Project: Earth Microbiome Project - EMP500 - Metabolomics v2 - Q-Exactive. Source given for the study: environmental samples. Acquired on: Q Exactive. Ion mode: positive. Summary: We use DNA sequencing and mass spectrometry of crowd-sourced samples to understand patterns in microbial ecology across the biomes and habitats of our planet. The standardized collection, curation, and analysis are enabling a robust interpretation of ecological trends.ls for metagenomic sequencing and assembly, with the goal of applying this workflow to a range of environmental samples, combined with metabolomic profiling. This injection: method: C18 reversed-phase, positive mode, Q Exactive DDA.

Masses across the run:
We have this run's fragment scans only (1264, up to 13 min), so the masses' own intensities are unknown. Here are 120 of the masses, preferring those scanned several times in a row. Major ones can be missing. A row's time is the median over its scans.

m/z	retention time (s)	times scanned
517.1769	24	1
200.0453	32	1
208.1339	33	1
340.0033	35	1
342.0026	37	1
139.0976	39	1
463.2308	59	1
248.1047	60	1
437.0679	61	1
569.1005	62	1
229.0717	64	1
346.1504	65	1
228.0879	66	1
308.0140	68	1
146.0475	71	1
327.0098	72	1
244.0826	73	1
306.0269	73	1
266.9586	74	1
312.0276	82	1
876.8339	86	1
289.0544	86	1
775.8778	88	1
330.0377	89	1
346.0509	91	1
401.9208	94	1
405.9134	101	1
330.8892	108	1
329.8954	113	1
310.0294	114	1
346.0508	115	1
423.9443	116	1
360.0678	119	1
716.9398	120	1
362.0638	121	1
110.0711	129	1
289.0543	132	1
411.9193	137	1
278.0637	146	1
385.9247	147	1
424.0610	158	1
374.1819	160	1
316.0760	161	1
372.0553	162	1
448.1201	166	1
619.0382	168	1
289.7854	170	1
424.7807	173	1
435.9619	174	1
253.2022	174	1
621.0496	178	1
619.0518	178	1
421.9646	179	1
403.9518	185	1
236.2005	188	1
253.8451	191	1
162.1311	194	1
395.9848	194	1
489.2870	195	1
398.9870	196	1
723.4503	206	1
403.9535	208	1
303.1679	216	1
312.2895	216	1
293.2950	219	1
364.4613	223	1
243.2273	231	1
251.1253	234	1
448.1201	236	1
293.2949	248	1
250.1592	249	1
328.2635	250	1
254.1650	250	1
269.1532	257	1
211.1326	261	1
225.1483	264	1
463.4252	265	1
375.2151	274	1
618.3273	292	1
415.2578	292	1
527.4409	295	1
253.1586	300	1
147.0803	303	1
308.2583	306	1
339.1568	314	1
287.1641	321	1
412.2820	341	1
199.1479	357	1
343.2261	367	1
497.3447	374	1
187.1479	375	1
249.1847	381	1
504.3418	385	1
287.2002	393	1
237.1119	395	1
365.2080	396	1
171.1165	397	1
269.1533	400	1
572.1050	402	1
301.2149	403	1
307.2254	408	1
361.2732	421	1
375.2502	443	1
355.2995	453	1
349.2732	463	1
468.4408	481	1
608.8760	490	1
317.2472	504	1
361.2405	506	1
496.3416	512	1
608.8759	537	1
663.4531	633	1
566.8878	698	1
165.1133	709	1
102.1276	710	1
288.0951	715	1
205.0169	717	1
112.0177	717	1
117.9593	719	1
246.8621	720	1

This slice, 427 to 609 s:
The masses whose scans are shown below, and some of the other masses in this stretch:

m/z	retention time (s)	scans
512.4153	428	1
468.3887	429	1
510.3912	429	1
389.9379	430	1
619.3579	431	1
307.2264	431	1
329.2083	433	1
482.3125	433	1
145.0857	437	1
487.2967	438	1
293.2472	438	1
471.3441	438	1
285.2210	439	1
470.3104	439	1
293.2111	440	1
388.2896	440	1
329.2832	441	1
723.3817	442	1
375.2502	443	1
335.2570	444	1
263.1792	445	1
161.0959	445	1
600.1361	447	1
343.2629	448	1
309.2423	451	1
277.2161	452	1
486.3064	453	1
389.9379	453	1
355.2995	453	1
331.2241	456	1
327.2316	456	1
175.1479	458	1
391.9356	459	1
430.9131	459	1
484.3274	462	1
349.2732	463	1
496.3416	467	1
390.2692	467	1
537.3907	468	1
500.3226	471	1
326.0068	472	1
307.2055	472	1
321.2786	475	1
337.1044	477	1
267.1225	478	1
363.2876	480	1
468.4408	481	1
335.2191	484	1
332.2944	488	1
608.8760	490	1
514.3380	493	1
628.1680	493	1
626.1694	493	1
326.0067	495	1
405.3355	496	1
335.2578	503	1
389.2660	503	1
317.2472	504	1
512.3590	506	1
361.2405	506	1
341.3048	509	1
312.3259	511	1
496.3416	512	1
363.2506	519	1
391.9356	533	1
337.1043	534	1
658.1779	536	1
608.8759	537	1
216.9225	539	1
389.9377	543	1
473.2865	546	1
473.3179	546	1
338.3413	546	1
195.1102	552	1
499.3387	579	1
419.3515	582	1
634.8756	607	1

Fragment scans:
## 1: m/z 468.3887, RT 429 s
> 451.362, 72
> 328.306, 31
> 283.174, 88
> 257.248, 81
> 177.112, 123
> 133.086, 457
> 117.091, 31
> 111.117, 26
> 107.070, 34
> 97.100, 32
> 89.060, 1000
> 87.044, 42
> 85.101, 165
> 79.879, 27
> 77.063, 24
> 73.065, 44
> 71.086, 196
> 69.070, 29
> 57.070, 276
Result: Tentatively Hexaethylene glycol monododecyl ether, CCCCCCCCCCCCOCCOCCOCCOCCOCCOCCO or a related isomer (C24H50O7, [M+NH4]+). Likely class: Organooxygen compounds.
Assigned peaks:
- m/z 451.362 C24H51O7+ (loss of NH3)
- m/z 283.174 C12H27O7+ (loss of C12H27N)
- m/z 257.248 C16H33O2+
- m/z 87.044 C4H7O2+
- m/z 85.101 C6H13+
- m/z 73.065 C4H9O+
- m/z 71.086 C5H11+
- m/z 57.070 C4H9+

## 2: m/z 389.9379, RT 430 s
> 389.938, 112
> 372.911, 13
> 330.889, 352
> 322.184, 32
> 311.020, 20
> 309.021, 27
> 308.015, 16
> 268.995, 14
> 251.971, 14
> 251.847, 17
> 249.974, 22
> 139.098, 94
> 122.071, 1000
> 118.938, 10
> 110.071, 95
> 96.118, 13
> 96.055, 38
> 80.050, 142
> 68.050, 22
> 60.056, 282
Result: By mass alone: 139.098 C6H11N4+, 122.071 C6H8N3+, 110.071 C5H8N3+, 80.050 C5H6N+. No confident formula. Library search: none.

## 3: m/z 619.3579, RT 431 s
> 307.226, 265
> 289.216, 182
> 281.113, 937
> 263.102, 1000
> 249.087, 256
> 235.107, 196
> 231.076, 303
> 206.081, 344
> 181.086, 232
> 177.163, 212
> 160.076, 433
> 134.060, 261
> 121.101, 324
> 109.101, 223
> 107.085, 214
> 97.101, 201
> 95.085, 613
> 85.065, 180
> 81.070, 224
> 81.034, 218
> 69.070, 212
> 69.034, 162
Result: Composition C33H51N2O9+; not identified further. Likely class: Azoles.
Assigned peaks:
- m/z 307.226 C19H31O3+
- m/z 289.216 C19H29O2+
- m/z 281.113 C13H17N2O5+
- m/z 263.102 C13H15N2O4+
- m/z 249.087 C12H13N2O4+
- m/z 235.107 C12H15N2O3+
- m/z 231.076 C12H11N2O3+
- m/z 206.081 C11H12NO3+
- m/z 181.086 C10H13O3+
- m/z 177.163 C13H21+
- m/z 160.076 C10H10NO+
- m/z 134.060 C8H8NO+
- m/z 121.101 C9H13+
- m/z 109.101 C8H13+
- m/z 107.085 C8H11+
- m/z 97.101 C7H13+
- m/z 95.085 C7H11+
- m/z 85.065 C5H9O+
- m/z 81.070 C6H9+
- m/z 81.034 C5H5O+
- m/z 69.070 C5H9+
- m/z 69.034 C4H5O+

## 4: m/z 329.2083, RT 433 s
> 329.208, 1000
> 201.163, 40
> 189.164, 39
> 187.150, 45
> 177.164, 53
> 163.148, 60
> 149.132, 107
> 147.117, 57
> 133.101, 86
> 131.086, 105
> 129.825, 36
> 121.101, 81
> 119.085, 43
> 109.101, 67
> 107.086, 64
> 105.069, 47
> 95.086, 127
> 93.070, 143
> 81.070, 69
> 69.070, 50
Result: Composition C19H30NaO3+; not identified further. This ion alone may not settle the call.
Assigned peaks:
- m/z 329.208 C19H30NaO3+ (precursor)
- m/z 201.163 C15H21+ (loss of C4H9NaO3)
- m/z 189.164 C14H21+ (loss of C5H9NaO3)
- m/z 177.164 C13H21+ (loss of C6H9NaO3)
- m/z 163.148 C12H19+ (loss of C7H11NaO3)
- m/z 149.132 C11H17+ (loss of C8H13NaO3)
- m/z 147.117 C11H15+ (loss of C8H15NaO3)
- m/z 133.101 C10H13+ (loss of C9H17NaO3)
- m/z 131.086 C10H11+ (loss of C9H19NaO3)
- m/z 121.101 C9H13+
- m/z 119.085 C9H11+
- m/z 109.101 C8H13+
- m/z 107.086 C8H11+
- m/z 105.069 C8H9+
- m/z 95.086 C7H11+
- m/z 93.070 C7H9+
- m/z 81.070 C6H9+
- m/z 69.070 C5H9+

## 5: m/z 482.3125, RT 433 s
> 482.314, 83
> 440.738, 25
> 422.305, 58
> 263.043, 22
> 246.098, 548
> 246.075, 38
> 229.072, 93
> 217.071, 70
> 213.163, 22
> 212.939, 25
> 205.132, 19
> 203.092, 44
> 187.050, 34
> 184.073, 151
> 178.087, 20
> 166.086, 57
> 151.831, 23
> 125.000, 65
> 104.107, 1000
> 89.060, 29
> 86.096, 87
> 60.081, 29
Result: By mass alone: 166.086 C9H12NO2+, 104.107 C5H14NO+, 86.096 C5H12N+. No confident formula. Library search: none.

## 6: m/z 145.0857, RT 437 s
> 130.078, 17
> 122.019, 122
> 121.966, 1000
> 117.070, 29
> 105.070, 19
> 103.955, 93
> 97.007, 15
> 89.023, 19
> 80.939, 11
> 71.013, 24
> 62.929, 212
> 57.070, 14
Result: Composition C7H13O3+; not identified further. A better scan would help confirm this. Some main peaks are unassigned, so the spectrum may be mixed.

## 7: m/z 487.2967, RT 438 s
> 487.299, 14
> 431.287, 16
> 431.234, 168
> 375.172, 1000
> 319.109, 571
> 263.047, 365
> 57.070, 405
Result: Tentatively CC(C)(C)c1cc2c(c(C(C)(C)C)c1)OP(=O)(O)Oc1c(cc(C(C)(C)C)cc1C(C)(C)C)C2 (C29H43O4P, [M+H]+). Likely class: Organic phosphoric acids and derivatives.
Assigned peaks:
- m/z 487.299 C29H44O4P+ (precursor)
- m/z 431.234 C25H36O4P+ (loss of C4H8)
- m/z 375.172 C21H28O4P+ (loss of C8H16)
- m/z 319.109 C17H20O4P+ (loss of C12H24)
- m/z 263.047 C13H12O4P+
- m/z 57.070 C4H9+
Structure candidates for C29H43O4P [M+H]+, most likely first:
- CC(C)(C)c1cc2c(c(C(C)(C)C)c1)OP(=O)(O)Oc1c(cc(C(C)(C)C)cc1C(C)(C)C)C2: 0.53
- CC(C)(C)c1ccc2c(C(C)(C)C)c1Cc1c(C(C)(C)C)ccc(c1C(C)(C)C)OP(=O)(O)O2: 0.04
- COP1(=O)Oc2c(cc(C(C)(C)C)cc2C(C)(C)C)-c2cc(C(C)(C)C)cc(C(C)(C)C)c2O1: 0.04
- CC(C)(C)c1cc2c(c(C(C)(C)C)c1)Cc1c(cc(C(C)(C)C)cc1C(C)(C)C)OP(=O)(O)O2: 0.04
- other: 0.35

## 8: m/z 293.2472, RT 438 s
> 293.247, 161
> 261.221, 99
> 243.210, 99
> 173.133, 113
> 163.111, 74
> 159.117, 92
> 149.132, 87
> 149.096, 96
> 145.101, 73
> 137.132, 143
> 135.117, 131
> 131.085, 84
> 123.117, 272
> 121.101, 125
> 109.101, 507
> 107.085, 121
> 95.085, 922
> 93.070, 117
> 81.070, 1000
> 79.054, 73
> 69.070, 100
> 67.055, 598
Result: Tentatively the lipid FA 18:3 methyl ester (C19H32O2, [M+H]+).
Assigned peaks:
- m/z 293.247 C19H33O2+ (precursor)
- m/z 261.221 C18H29O+ (loss of CH4O)
- m/z 243.210 C18H27+
- m/z 163.111 C11H15O+ (loss of C8H18O)
- m/z 159.117 C12H15+
- m/z 149.132 C11H17+ (loss of C8H16O2)
- m/z 149.096 C10H13O+ (loss of C9H20O)
- m/z 145.101 C11H13+
- m/z 137.132 C10H17+ (loss of C9H16O2)
- m/z 135.117 C10H15+ (loss of C9H18O2)
- m/z 131.085 C10H11+
- m/z 123.117 C9H15+ (loss of C10H18O2)
- m/z 121.101 C9H13+ (loss of C10H20O2)
- m/z 109.101 C8H13+ (loss of C11H20O2)
- m/z 107.085 C8H11+ (loss of C11H22O2)
- m/z 95.085 C7H11+ (loss of C12H22O2)
- m/z 93.070 C7H9+
- m/z 81.070 C6H9+
- m/z 79.054 C6H7+
- m/z 69.070 C5H9+
- m/z 67.055 C5H7+

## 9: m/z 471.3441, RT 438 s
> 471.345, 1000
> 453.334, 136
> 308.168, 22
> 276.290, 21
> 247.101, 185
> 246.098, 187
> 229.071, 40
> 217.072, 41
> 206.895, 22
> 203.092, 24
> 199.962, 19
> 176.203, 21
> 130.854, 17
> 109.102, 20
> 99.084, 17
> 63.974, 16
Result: Ion formula probably C28H48NaO4+. This ion alone may not settle the call.

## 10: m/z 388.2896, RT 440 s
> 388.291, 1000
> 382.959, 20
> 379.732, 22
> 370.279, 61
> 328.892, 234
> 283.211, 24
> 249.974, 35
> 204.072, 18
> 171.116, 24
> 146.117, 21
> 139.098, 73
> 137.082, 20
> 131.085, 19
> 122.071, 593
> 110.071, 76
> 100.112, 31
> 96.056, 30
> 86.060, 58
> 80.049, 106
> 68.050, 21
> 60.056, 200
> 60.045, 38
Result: Losses from the precursor: H2O to 370.279. By mass alone: 139.098 C6H11N4+, 122.071 C6H8N3+, 110.071 C5H8N3+, 100.112 C6H14N+, 96.056 C4H6N3+, 86.060 C4H8NO+, 80.049 C5H6N+, 60.045 C2H6NO+. No confident formula. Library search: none.

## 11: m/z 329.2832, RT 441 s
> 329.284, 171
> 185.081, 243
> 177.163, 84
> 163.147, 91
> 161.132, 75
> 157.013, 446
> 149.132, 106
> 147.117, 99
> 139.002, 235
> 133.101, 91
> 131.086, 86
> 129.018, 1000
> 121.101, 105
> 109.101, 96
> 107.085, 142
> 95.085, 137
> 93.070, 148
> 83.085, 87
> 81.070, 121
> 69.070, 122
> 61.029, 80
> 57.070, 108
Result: Ion formula probably C23H37O+. A better scan would help confirm this. Some main peaks are unassigned, so the spectrum may be mixed.

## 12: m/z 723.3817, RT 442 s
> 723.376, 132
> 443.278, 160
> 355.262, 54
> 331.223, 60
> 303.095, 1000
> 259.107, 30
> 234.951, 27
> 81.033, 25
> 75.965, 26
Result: Tentatively COC(=O)NCC=Cc1nc(CCC=CC(=O)OC2CC3CC(=O)OC(C=CCC(C)C)CC4CCC(C)C(CC(OC)CC(C2)O3)O4)co1 or a related isomer (C38H56N2O10, [M+Na]+).
Assigned peaks:
- m/z 723.376 C38H56N2NaO10+ (precursor)
- m/z 443.278 C27H39O5+
- m/z 303.095 C13H16N2NaO5+
Structure candidates for C38H56N2O10 [M+Na]+, most likely first:
- COC(=O)NCC=Cc1nc(CCC=CC(=O)OC2CC3CC(=O)OC(C=CCC(C)C)CC4CCC(C)C(CC(OC)CC(C2)O3)O4)co1: 0.38
- COC(=O)NCC=Cc1nc(CCC=CC(=O)OC2CC3CC(=O)OCC(C=CCC(C)C)CC4CCCC(CC(OC)CC(C2)O3)O4)co1: 0.14
- CCC(C)C=CC1CC2CCC(C)C(CC(OC)CC3CC(OC(=O)C=CCCc4coc(C=CCNC(=O)OC)n4)CC(CC(=O)O1)O3)O2: 0.07
- other: 0.41

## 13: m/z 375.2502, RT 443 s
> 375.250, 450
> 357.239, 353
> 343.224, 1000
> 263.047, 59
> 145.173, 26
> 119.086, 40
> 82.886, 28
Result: Likely formula C21H36O4 ([M+Na]+, ion C21H36NaO4+).
Assigned peaks:
- m/z 375.250 C21H36NaO4+ (precursor)
- m/z 357.239 C21H34NaO3+ (loss of H2O)
- m/z 343.224 C20H32NaO3+ (loss of CH4O)

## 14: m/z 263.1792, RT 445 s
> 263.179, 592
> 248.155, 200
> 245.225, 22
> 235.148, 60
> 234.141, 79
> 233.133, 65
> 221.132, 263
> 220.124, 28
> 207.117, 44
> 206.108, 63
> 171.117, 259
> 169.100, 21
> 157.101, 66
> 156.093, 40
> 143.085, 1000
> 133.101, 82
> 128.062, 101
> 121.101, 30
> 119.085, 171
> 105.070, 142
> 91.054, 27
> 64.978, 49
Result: Composition C20H23+; not identified further.
Assigned peaks:
- m/z 263.179 C20H23+ (precursor)
- m/z 248.155 C19H20+•
- m/z 235.148 C18H19+ (loss of C2H4)
- m/z 233.133 C18H17+ (loss of C2H6)
- m/z 221.132 C17H17+ (loss of C3H6)
- m/z 207.117 C16H15+ (loss of C4H8)
- m/z 171.117 C13H15+ (loss of C7H8)
- m/z 157.101 C12H13+ (loss of C8H10)
- m/z 143.085 C11H11+ (loss of C9H12)
- m/z 133.101 C10H13+ (loss of C10H10)
- m/z 128.062 C10H8+•
- m/z 119.085 C9H11+ (loss of C11H12)
- m/z 105.070 C8H9+ (loss of C12H14)

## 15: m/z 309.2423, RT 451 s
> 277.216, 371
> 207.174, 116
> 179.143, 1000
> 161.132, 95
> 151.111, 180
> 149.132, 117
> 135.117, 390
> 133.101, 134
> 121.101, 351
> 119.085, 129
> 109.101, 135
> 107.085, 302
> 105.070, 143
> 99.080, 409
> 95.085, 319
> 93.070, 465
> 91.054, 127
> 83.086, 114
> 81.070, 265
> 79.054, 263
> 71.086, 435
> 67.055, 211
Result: Tentatively the lipid FA 18:3;O methyl ester (C19H32O3, [M+H]+).
Assigned peaks:
- m/z 277.216 C18H29O2+ (loss of CH4O)
- m/z 207.174 C14H23O+ (loss of C5H10O2)
- m/z 179.143 C12H19O+ (loss of C7H14O2)
- m/z 161.132 C12H17+ (loss of C7H16O3)
- m/z 151.111 C10H15O+ (loss of C9H18O2)
- m/z 149.132 C11H17+ (loss of C8H16O3)
- m/z 135.117 C10H15+ (loss of C9H18O3)
- m/z 133.101 C10H13+ (loss of C9H20O3)
- m/z 121.101 C9H13+ (loss of C10H20O3)
- m/z 119.085 C9H11+ (loss of C10H22O3)
- m/z 109.101 C8H13+
- m/z 107.085 C8H11+
- m/z 105.070 C8H9+
- m/z 99.080 C6H11O+
- m/z 95.085 C7H11+
- m/z 93.070 C7H9+
- m/z 91.054 C7H7+
- m/z 83.086 C6H11+
- m/z 81.070 C6H9+
- m/z 79.054 C6H7+
- m/z 71.086 C5H11+
- m/z 67.055 C5H7+

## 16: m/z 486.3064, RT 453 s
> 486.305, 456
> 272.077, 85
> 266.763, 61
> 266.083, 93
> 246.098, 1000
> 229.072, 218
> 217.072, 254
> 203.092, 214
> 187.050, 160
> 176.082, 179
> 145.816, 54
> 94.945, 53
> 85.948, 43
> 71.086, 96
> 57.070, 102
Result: By mass alone: 71.086 C5H11+, 57.070 C4H9+. No confident formula. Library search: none.

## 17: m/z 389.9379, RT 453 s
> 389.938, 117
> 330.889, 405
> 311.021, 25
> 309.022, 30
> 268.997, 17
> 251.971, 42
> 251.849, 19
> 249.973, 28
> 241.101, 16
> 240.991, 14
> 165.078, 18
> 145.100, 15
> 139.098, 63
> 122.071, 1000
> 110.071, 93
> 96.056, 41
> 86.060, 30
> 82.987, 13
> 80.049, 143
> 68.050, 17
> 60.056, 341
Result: By mass alone: 139.098 C6H11N4+, 122.071 C6H8N3+, 110.071 C5H8N3+, 80.049 C5H6N+. No confident formula. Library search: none.

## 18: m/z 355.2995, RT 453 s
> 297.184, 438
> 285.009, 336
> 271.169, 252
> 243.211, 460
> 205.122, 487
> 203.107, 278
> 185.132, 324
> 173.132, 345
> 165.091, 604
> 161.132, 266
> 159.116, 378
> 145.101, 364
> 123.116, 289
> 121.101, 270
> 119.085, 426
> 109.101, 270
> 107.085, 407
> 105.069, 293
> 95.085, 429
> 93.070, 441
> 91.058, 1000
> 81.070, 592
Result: Composition C25H39O+; not identified further. A better scan would help confirm this.
Assigned peaks:
- m/z 243.211 C18H27+ (loss of C7H12O)
- m/z 185.132 C14H17+ (loss of C11H22O)
- m/z 173.132 C13H17+ (loss of C12H22O)
- m/z 161.132 C12H17+ (loss of C13H22O)
- m/z 159.116 C12H15+ (loss of C13H24O)
- m/z 145.101 C11H13+
- m/z 123.116 C9H15+
- m/z 121.101 C9H13+
- m/z 119.085 C9H11+
- m/z 109.101 C8H13+
- m/z 107.085 C8H11+
- m/z 105.069 C8H9+
- m/z 95.085 C7H11+
- m/z 93.070 C7H9+
- m/z 81.070 C6H9+
Structure candidates for C25H42O3 [M+H-2H2O]+, most likely first:
- CC(=O)CCC(C)C1CCC2C3C(O)CC4CC(O)CCC4(C)C3CCC12C: 0.06
- CC(=O)CCC(C)C1CCC2C3CCC4CC(O)CCC4(C)C3CC(O)C12C (in silico): 0.06
- CC(CO)CCC1CC2C(CC3C2CCC2C3CCC3CC(O)CCC32C)O1: 0.05
- CC(=O)CCC(C)C1CCC2C3CC(O)C4CC(O)CCC4(C)C3CCC12C: 0.03
- other: 0.80

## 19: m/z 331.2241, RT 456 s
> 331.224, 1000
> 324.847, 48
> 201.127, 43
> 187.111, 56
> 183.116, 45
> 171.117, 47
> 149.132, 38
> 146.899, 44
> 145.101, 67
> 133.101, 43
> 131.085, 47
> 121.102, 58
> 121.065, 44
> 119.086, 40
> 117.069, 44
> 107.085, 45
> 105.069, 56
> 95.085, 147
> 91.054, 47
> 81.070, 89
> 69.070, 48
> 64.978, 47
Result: Elutes with scan 15, and together they fit one molecule, C19H32O3, as [M+H]+ there and [M+Na]+ here. Tentatively the lipid FA 18:3;O methyl ester (C19H32O3, [M+Na]+). This ion alone may not settle the call.
Assigned peaks:
- m/z 331.224 C19H32NaO3+ (precursor)
- m/z 171.117 C13H15+
- m/z 149.132 C11H17+ (loss of C8H15NaO3)
- m/z 145.101 C11H13+
- m/z 133.101 C10H13+ (loss of C9H19NaO3)
- m/z 131.085 C10H11+
- m/z 121.102 C9H13+
- m/z 121.065 C8H9O+
- m/z 119.086 C9H11+
- m/z 117.069 C9H9+
- m/z 107.085 C8H11+
- m/z 105.069 C8H9+
- m/z 95.085 C7H11+
- m/z 91.054 C7H7+
- m/z 81.070 C6H9+
- m/z 69.070 C5H9+

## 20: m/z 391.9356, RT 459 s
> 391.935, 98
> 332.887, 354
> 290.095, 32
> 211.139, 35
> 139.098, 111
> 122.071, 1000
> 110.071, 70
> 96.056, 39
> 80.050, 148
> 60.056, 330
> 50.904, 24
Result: By mass alone: 139.098 C6H11N4+, 122.071 C6H8N3+, 110.071 C5H8N3+, 80.050 C5H6N+. No confident formula. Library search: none.

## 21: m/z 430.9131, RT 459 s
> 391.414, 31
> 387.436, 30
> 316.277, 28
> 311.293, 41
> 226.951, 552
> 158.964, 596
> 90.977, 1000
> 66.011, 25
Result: Likely salt cluster ion.

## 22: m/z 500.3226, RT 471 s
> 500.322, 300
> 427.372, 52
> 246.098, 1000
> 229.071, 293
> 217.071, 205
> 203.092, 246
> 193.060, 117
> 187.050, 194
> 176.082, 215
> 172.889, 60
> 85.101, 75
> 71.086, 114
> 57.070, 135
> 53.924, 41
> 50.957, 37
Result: By mass alone: 85.101 C6H13+, 71.086 C5H11+, 57.070 C4H9+. No confident formula. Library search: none.

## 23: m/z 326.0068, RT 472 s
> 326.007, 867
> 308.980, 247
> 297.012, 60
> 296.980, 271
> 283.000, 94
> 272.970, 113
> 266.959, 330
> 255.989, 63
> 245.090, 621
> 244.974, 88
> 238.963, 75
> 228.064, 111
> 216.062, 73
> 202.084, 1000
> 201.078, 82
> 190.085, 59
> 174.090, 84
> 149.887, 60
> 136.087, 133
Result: Losses from the precursor: NH3 to 308.980. No confident formula. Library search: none.

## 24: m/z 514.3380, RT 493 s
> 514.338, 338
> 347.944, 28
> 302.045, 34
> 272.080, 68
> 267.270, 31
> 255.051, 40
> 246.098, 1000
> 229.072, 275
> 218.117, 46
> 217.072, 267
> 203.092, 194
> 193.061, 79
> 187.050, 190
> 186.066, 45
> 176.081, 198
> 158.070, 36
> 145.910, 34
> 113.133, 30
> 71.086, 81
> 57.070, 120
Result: By mass alone: 71.086 C5H11+, 57.070 C4H9+. No confident formula. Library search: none.

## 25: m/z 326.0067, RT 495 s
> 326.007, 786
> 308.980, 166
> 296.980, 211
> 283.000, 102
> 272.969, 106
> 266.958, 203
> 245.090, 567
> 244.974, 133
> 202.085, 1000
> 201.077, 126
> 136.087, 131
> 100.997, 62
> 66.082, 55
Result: Losses from the precursor: NH3 to 308.980, HNCO to 283.000. No confident formula. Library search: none.

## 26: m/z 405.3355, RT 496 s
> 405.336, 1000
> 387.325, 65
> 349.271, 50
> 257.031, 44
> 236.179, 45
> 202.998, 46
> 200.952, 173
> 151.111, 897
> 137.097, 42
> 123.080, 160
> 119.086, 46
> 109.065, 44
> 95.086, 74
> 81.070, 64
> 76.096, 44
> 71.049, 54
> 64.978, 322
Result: Ion formula probably C26H45O3+.
Assigned peaks:
- m/z 405.336 C26H45O3+ (precursor)
- m/z 387.325 C26H43O2+ (loss of H2O)
- m/z 151.111 C10H15O+
- m/z 137.097 C9H13O+
- m/z 123.080 C8H11O+
- m/z 119.086 C9H11+
- m/z 109.065 C7H9O+
- m/z 95.086 C7H11+
- m/z 81.070 C6H9+
- m/z 71.049 C4H7O+

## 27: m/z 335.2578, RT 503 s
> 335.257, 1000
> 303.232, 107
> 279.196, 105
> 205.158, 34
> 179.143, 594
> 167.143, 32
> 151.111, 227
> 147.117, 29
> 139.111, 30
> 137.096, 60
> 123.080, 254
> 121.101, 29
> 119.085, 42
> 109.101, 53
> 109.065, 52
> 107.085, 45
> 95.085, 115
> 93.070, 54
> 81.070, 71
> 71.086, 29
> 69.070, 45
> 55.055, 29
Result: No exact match. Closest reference: FA 18:4 ethyl ester ([M+H]+ 305.2475), shifted by +30.0106 (+CH2O). (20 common, 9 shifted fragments) Formula C21H34O3, [M+H]+. The formula is firmer than the structure.
Assigned peaks:
- m/z 335.257 C21H35O3+ (precursor)
- m/z 205.158 C14H21O+ (loss of C7H14O2)
- m/z 179.143 C12H19O+ (loss of C9H16O2)
- m/z 151.111 C10H15O+ (loss of C11H20O2)
- m/z 147.117 C11H15+ (loss of C10H20O3)
- m/z 139.111 C9H15O+ (loss of C12H20O2)
- m/z 137.096 C9H13O+ (loss of C12H22O2)
- m/z 123.080 C8H11O+
- m/z 121.101 C9H13+
- m/z 119.085 C9H11+
- m/z 109.101 C8H13+
- m/z 109.065 C7H9O+
- m/z 107.085 C8H11+
- m/z 95.085 C7H11+
- m/z 93.070 C7H9+
- m/z 81.070 C6H9+
- m/z 69.070 C5H9+
- m/z 55.055 C4H7+

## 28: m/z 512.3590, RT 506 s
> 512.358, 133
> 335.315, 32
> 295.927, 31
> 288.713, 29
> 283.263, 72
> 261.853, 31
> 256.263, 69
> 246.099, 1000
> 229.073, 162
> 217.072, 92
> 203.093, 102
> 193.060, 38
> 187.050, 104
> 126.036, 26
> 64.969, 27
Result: No confident formula. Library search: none.

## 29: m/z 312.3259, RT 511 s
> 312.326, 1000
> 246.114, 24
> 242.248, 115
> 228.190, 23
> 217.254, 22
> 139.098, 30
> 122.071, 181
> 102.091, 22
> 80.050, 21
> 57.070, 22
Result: Ion formula probably C20H42NO+.

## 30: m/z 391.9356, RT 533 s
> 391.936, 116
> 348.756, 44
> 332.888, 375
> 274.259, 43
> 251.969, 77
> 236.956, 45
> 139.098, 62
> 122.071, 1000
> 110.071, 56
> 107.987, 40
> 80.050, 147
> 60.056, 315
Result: By mass alone: 139.098 C6H11N4+, 122.071 C6H8N3+, 110.071 C5H8N3+, 80.050 C5H6N+. No confident formula. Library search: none.

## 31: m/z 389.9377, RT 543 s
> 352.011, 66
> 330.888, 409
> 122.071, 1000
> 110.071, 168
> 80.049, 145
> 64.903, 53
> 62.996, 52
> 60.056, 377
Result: By mass alone: 122.071 C6H8N3+, 110.071 C5H8N3+, 80.049 C5H6N+. No confident formula. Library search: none.

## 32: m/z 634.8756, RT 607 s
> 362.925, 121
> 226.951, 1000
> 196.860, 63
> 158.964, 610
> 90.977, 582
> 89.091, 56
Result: Likely salt cluster ion.

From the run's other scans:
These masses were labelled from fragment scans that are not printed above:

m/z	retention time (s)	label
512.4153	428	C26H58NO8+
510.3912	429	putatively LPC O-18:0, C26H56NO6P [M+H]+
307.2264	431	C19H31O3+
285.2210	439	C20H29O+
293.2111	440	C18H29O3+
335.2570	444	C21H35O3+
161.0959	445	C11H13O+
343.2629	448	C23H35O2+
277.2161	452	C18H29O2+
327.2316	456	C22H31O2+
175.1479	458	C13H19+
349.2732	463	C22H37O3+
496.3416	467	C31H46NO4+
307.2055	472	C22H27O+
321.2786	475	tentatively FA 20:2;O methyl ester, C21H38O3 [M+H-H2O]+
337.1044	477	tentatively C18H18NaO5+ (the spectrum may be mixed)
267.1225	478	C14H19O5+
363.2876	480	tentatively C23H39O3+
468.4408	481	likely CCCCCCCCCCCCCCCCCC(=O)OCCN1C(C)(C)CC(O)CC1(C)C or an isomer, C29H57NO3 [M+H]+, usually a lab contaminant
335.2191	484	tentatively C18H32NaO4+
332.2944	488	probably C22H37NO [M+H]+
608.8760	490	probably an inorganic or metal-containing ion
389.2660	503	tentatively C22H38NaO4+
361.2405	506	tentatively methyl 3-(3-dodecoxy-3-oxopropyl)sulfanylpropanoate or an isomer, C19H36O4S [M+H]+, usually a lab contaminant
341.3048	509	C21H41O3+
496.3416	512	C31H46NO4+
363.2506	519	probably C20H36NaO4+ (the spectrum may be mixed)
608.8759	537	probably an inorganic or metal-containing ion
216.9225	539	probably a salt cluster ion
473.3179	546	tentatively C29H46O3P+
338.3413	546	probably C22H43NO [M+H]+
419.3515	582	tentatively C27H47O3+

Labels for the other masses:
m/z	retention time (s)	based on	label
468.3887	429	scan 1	tentatively Hexaethylene glycol monododecyl ether or an isomer, C24H50O7 [M+NH4]+, usually a lab contaminant
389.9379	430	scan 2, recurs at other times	no label (perhaps background, or a peak's tail)
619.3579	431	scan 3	C33H51N2O9+
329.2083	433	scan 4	probably C19H30NaO3+
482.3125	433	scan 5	no label
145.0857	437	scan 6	probably C7H13O3+ (the spectrum may be mixed)
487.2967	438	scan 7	tentatively CC(C)(C)c1cc2c(c(C(C)(C)C)c1)OP(=O)(O)Oc1c(cc(C(C)(C)C)cc1C(C)(C)C)C2, C29H43O4P [M+H]+, usually a lab contaminant
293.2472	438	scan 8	tentatively FA 18:3 methyl ester, C19H32O2 [M+H]+
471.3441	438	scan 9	tentatively C28H48NaO4+
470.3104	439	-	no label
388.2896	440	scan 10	no label
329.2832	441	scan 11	tentatively C23H37O+ (the spectrum may be mixed)
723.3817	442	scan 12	tentatively COC(=O)NCC=Cc1nc(CCC=CC(=O)OC2CC3CC(=O)OC(C=CCC(C)C)CC4CCC(C)C(CC(OC)CC(C2)O3)O4)co1 or an isomer, C38H56N2O10 [M+Na]+
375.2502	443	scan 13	probably C21H36O4 [M+Na]+
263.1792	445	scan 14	C20H23+
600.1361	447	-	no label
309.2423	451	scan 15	tentatively FA 18:3;O methyl ester, C19H32O3 [M+H]+
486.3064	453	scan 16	no label
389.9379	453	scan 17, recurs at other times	no label (perhaps background, or a peak's tail)
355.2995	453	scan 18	probably C25H39O+
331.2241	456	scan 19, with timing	probably [M+Na]+ of the molecule that gives 309.2423 (tentatively FA 18:3;O methyl ester)
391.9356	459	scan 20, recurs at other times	no label (perhaps background, or a peak's tail)
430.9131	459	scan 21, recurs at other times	probably a salt cluster ion (perhaps background, or a peak's tail)
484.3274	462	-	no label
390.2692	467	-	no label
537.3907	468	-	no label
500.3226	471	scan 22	no label
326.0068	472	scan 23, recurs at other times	no label (perhaps background, or a peak's tail)
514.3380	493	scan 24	no label
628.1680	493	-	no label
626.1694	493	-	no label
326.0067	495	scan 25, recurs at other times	no label (perhaps background, or a peak's tail)
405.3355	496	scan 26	tentatively C26H45O3+
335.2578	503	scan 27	probably C21H34O3 [M+H]+
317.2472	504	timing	probably [M+H-H2O]+ of the molecule that gives 335.2578 (C21H34O3)
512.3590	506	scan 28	no label
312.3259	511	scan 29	tentatively C20H42NO+
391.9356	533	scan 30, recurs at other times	no label (perhaps background, or a peak's tail)
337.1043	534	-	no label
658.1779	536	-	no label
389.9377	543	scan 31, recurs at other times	no label (perhaps background, or a peak's tail)
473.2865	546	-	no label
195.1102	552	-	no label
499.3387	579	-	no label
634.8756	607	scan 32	probably a salt cluster ion

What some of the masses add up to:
- At 451 s, 2 masses probably come from one molecule, tentatively FA 18:3;O methyl ester (C19H32O3): 309.2423 [M+H]+ and 331.2241 [M+Na]+.
- At 503 s, 2 masses probably come from one molecule, C21H34O3: 335.2578 [M+H]+ and 317.2472 [M+H-H2O]+.